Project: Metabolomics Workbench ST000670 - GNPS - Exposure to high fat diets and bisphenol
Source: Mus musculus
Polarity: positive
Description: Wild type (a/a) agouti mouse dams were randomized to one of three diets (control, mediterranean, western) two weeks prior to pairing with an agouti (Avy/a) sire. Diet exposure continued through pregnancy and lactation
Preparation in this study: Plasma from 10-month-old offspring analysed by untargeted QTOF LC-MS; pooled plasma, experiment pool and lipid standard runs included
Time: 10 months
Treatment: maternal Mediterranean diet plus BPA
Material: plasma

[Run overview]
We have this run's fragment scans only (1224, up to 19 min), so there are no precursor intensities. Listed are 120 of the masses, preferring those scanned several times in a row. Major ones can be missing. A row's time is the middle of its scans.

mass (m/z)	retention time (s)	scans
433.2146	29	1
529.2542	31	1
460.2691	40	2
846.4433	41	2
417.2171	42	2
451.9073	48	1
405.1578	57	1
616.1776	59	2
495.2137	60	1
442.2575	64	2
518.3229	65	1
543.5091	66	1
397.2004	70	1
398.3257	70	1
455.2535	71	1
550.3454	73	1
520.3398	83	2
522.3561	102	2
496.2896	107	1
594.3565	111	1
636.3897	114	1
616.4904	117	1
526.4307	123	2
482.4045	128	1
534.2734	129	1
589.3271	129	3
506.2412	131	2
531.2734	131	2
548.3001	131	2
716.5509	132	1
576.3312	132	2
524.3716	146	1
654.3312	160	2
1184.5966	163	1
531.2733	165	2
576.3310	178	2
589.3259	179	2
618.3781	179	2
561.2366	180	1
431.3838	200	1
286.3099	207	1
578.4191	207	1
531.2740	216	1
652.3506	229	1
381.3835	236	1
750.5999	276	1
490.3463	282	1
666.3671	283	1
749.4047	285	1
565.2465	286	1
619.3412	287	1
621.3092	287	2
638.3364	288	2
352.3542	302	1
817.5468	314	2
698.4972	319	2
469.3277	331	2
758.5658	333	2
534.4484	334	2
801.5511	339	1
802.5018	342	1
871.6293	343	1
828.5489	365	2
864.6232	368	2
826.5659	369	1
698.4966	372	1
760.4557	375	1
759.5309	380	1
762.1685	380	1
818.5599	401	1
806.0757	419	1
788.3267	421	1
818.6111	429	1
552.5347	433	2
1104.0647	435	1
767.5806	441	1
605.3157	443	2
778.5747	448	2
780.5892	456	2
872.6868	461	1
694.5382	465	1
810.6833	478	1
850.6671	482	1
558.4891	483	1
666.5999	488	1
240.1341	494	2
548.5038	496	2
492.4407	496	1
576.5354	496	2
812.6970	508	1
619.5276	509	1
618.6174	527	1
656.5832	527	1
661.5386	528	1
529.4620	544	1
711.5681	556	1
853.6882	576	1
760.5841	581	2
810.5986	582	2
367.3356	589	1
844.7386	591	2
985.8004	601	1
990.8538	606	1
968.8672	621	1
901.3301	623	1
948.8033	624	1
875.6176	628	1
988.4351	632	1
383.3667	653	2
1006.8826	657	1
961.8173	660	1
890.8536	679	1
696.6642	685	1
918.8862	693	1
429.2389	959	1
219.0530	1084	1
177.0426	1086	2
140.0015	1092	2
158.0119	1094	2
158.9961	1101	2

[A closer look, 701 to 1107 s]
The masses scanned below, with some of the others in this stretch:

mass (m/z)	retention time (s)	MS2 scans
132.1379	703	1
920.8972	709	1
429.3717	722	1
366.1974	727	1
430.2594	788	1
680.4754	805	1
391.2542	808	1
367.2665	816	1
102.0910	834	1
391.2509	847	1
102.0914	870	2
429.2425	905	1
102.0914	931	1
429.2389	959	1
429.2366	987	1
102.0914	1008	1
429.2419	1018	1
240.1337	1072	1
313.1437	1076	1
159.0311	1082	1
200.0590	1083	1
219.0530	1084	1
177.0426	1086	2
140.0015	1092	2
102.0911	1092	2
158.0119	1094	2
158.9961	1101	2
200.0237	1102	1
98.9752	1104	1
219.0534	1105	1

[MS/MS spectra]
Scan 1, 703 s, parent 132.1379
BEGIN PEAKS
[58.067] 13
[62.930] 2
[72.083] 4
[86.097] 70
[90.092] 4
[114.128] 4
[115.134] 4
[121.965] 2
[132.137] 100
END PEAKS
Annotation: C7H18NO+; most likely C7H17NO as [M+H]+. No structure assigned.
Peak formulas, by exact mass: 86.097 = C5H12N+ (loss of C2H6O); 90.092 = C4H12NO+ (loss of C3H6); 114.128 = C7H16N+ (loss of H2O); 132.137 = precursor

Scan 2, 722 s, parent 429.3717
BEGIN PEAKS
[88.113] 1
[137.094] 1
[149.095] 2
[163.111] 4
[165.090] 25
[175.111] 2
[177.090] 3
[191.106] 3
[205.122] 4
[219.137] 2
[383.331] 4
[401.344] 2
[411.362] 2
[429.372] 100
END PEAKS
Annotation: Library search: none. Ranked ion formulas (unconfirmed): C29H49O2+, score 0.86; C24H49N2O4+, score 0.10. Assuming C29H49O2+: fragments: 411.362 C29H47O+, 401.344 C27H45O2+, 383.331 C27H43O+, 219.137 C14H19O2+, 205.122 C13H17O2+, 191.106 C12H15O2+, 177.090 C11H13O2+, 175.111 C12H15O+, 165.090 C10H13O2+, 163.111 C11H15O+, 149.095 C10H13O+. Neutral losses: C2H6O to 383.331.

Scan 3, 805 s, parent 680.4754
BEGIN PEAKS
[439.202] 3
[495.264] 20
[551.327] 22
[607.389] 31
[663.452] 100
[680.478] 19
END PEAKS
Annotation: [M+NH4]+ of C42H63O4P, probably Tris(2,4-di-tert-butylphenyl)phosphate, CC(C)(C)c1ccc(OP(=O)(Oc2ccc(C(C)(C)C)cc2C(C)(C)C)Oc2ccc(C(C)(C)C)cc2C(C)(C)C)c(C(C)(C)C)c1. Likely class: Organic phosphoric acids and derivatives.
Peak formulas, by exact mass: 495.264 = C30H40O4P+; 551.327 = C34H48O4P+; 607.389 = C38H56O4P+ (loss of C4H11N); 663.452 = C42H64O4P+ (loss of NH3); 680.478 = precursor
Possible structures for C42H63O4P [M+NH4]+ (probability): Tris(2,4-di-tert-butylphenyl)phosphate, CC(C)(C)c1ccc(OP(=O)(Oc2ccc(C(C)(C)C)cc2C(C)(C)C)Oc2ccc(C(C)(C)C)cc2C(C)(C)C)c(C(C)(C)C)c1, p=0.73; tris(3,5-ditert-butylphenyl) phosphate, CC(C)(C)c1cc(OP(=O)(Oc2cc(C(C)(C)C)cc(C(C)(C)C)c2)Oc2cc(C(C)(C)C)cc(C(C)(C)C)c2)cc(C(C)(C)C)c1, p=0.04; none of these, p=0.23

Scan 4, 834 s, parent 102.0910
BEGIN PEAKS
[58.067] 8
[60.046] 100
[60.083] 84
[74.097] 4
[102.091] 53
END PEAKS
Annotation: Best ion formula, uncertain: C5H12NO+.

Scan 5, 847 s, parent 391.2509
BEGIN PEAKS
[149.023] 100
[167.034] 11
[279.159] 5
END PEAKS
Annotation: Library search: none. Ranked ion formulas (unconfirmed): C23H35O5+, score 0.18.

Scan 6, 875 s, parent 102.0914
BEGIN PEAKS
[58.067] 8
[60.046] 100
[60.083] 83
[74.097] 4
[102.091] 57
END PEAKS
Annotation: Best ion formula, uncertain: C5H12NO+.

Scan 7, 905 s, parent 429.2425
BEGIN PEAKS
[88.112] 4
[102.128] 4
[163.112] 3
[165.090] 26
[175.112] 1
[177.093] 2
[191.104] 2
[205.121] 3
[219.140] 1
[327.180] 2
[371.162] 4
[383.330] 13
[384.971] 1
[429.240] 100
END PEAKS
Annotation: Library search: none. No confident formula. Low-mass fragments fit 102.128 C6H16N+, 88.112 C5H14N+.

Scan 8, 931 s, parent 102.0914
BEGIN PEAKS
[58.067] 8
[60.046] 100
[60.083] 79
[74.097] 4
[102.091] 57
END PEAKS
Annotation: Best ion formula, uncertain: C5H12NO+.

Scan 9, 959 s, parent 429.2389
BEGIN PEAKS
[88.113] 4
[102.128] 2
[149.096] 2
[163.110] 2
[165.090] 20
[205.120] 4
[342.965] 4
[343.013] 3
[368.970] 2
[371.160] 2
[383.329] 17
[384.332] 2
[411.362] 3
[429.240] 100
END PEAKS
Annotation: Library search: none. No confident formula. Low-mass fragments fit 102.128 C6H16N+, 88.113 C5H14N+.

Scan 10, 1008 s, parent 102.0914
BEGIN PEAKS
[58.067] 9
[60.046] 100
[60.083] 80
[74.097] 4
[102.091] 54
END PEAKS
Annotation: Best ion formula, uncertain: C5H12NO+.

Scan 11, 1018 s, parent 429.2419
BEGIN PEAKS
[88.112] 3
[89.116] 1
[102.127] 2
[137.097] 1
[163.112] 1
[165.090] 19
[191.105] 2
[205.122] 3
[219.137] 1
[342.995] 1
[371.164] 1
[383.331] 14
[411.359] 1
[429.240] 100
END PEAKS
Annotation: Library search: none. No confident formula. Low-mass fragments fit 102.127 C6H16N+, 88.112 C5H14N+.

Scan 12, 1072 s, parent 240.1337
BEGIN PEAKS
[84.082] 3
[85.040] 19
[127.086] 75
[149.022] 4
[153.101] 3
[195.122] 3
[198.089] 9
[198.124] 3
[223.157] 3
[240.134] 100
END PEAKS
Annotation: Best ion formula, uncertain: C11H18N3O3+.
Peak formulas, by exact mass: 85.040 = C3H5N2O+; 127.086 = C6H11N2O+; 198.089 = C8H12N3O3+ (loss of C3H6); 198.124 = C9H16N3O2+ (loss of C2H2O); 240.134 = precursor

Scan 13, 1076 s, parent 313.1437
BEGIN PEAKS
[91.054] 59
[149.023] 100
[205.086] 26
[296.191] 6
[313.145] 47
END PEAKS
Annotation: [M+H]+ of C19H20O4; probably Benzyl butyl phthalate, CCCCOC(=O)c1ccccc1C(=O)OCc1ccccc1 or a near isomer.
Peak formulas, by exact mass: 91.054 = C7H7+; 149.023 = C8H5O3+; 205.086 = C12H13O3+; 313.145 = precursor
Possible structures for C19H20O4 [M+H]+ (probability): Benzyl butyl phthalate, CCCCOC(=O)c1ccccc1C(=O)OCc1ccccc1, p=0.45; none of these, p=0.55

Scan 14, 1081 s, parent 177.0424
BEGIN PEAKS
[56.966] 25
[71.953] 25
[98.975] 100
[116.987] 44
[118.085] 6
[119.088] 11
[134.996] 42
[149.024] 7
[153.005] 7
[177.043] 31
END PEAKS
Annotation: Probably not a sample metabolite as such: calcium adduct ion, CaC5H13O4+. A better scan would help confirm this.

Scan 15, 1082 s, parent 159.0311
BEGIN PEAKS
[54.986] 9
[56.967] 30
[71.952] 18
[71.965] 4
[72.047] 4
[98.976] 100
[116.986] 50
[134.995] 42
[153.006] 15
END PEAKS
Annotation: Likely inorganic or metal-containing ion.

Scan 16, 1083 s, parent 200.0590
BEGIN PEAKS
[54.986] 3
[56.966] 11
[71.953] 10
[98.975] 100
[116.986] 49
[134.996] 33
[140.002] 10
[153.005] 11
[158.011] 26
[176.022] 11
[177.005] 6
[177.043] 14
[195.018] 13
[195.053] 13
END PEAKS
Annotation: Probably not a sample metabolite as such: calcium adduct ion, CaC7H14NO3+.

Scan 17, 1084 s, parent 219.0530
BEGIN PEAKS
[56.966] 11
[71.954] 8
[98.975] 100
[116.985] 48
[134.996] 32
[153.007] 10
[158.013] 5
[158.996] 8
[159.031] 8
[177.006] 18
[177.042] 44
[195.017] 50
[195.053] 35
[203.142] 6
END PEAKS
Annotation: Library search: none. No confident formula. Neutral losses: C2H2O to 177.042, C3H6 to 177.006.

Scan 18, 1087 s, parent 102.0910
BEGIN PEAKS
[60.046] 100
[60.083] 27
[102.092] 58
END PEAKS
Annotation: Best ion formula, uncertain: C5H12NO+.

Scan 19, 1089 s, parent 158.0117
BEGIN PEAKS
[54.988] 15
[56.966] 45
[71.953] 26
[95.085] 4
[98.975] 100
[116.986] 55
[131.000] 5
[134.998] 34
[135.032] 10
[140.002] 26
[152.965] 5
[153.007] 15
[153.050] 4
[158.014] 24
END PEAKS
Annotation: Likely inorganic or metal-containing ion.

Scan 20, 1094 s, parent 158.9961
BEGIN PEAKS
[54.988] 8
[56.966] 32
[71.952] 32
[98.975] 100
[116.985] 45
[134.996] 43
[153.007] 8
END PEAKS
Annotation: Likely inorganic or metal-containing ion.

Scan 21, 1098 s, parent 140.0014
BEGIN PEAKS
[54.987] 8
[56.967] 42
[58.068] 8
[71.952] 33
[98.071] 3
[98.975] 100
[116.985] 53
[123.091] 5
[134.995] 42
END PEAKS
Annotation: Likely inorganic or metal-containing ion.

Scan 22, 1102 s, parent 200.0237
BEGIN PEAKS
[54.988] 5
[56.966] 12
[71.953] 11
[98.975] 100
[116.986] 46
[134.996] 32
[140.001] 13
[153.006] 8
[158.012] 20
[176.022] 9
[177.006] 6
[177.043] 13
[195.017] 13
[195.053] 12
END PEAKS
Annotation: Probably not a sample metabolite as such: calcium adduct ion, CaC6H10NO4+.

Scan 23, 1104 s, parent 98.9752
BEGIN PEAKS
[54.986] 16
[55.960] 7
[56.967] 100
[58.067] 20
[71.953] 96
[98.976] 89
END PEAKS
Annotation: Likely inorganic or metal-containing ion.

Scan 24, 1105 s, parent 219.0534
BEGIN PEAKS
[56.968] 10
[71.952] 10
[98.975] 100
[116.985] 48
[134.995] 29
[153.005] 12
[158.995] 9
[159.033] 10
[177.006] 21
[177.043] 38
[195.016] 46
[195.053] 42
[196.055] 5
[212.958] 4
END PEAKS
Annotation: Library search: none. No confident formula. Neutral losses: C2H2O to 177.043, C3H6 to 177.006, C2H4O2 to 159.033.

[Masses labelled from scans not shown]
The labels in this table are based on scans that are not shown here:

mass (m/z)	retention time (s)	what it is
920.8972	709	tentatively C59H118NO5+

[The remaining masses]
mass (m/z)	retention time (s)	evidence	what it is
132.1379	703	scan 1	probably C7H17NO [M+H]+
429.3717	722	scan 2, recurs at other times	unknown (perhaps background, or a peak's tail)
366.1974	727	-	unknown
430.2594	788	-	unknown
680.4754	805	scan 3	likely Tris(2,4-di-tert-butylphenyl)phosphate, C42H63O4P [M+NH4]+, usually a lab contaminant
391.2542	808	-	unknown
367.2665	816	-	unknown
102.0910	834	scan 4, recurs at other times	tentatively C5H12NO+ (perhaps background, or a peak's tail)
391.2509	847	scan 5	unknown
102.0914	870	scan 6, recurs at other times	tentatively C5H12NO+ (perhaps background, or a peak's tail)
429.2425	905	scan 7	unknown
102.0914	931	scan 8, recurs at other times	tentatively C5H12NO+ (perhaps background, or a peak's tail)
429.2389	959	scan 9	unknown
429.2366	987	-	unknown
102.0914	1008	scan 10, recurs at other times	tentatively C5H12NO+ (perhaps background, or a peak's tail)
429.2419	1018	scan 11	unknown
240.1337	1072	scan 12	tentatively C11H18N3O3+
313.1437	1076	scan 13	likely Benzyl butyl phthalate or an isomer, C19H20O4 [M+H]+, usually a lab contaminant
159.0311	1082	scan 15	probably an inorganic or metal-containing ion
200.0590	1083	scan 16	probably a calcium adduct ion
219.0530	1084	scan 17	unknown
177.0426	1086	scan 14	probably a calcium adduct ion
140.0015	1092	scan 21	probably an inorganic or metal-containing ion
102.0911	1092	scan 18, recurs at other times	tentatively C5H12NO+ (perhaps background, or a peak's tail)
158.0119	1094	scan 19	probably an inorganic or metal-containing ion
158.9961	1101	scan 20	probably an inorganic or metal-containing ion
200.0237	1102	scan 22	probably a calcium adduct ion
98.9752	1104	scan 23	probably an inorganic or metal-containing ion
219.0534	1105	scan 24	unknown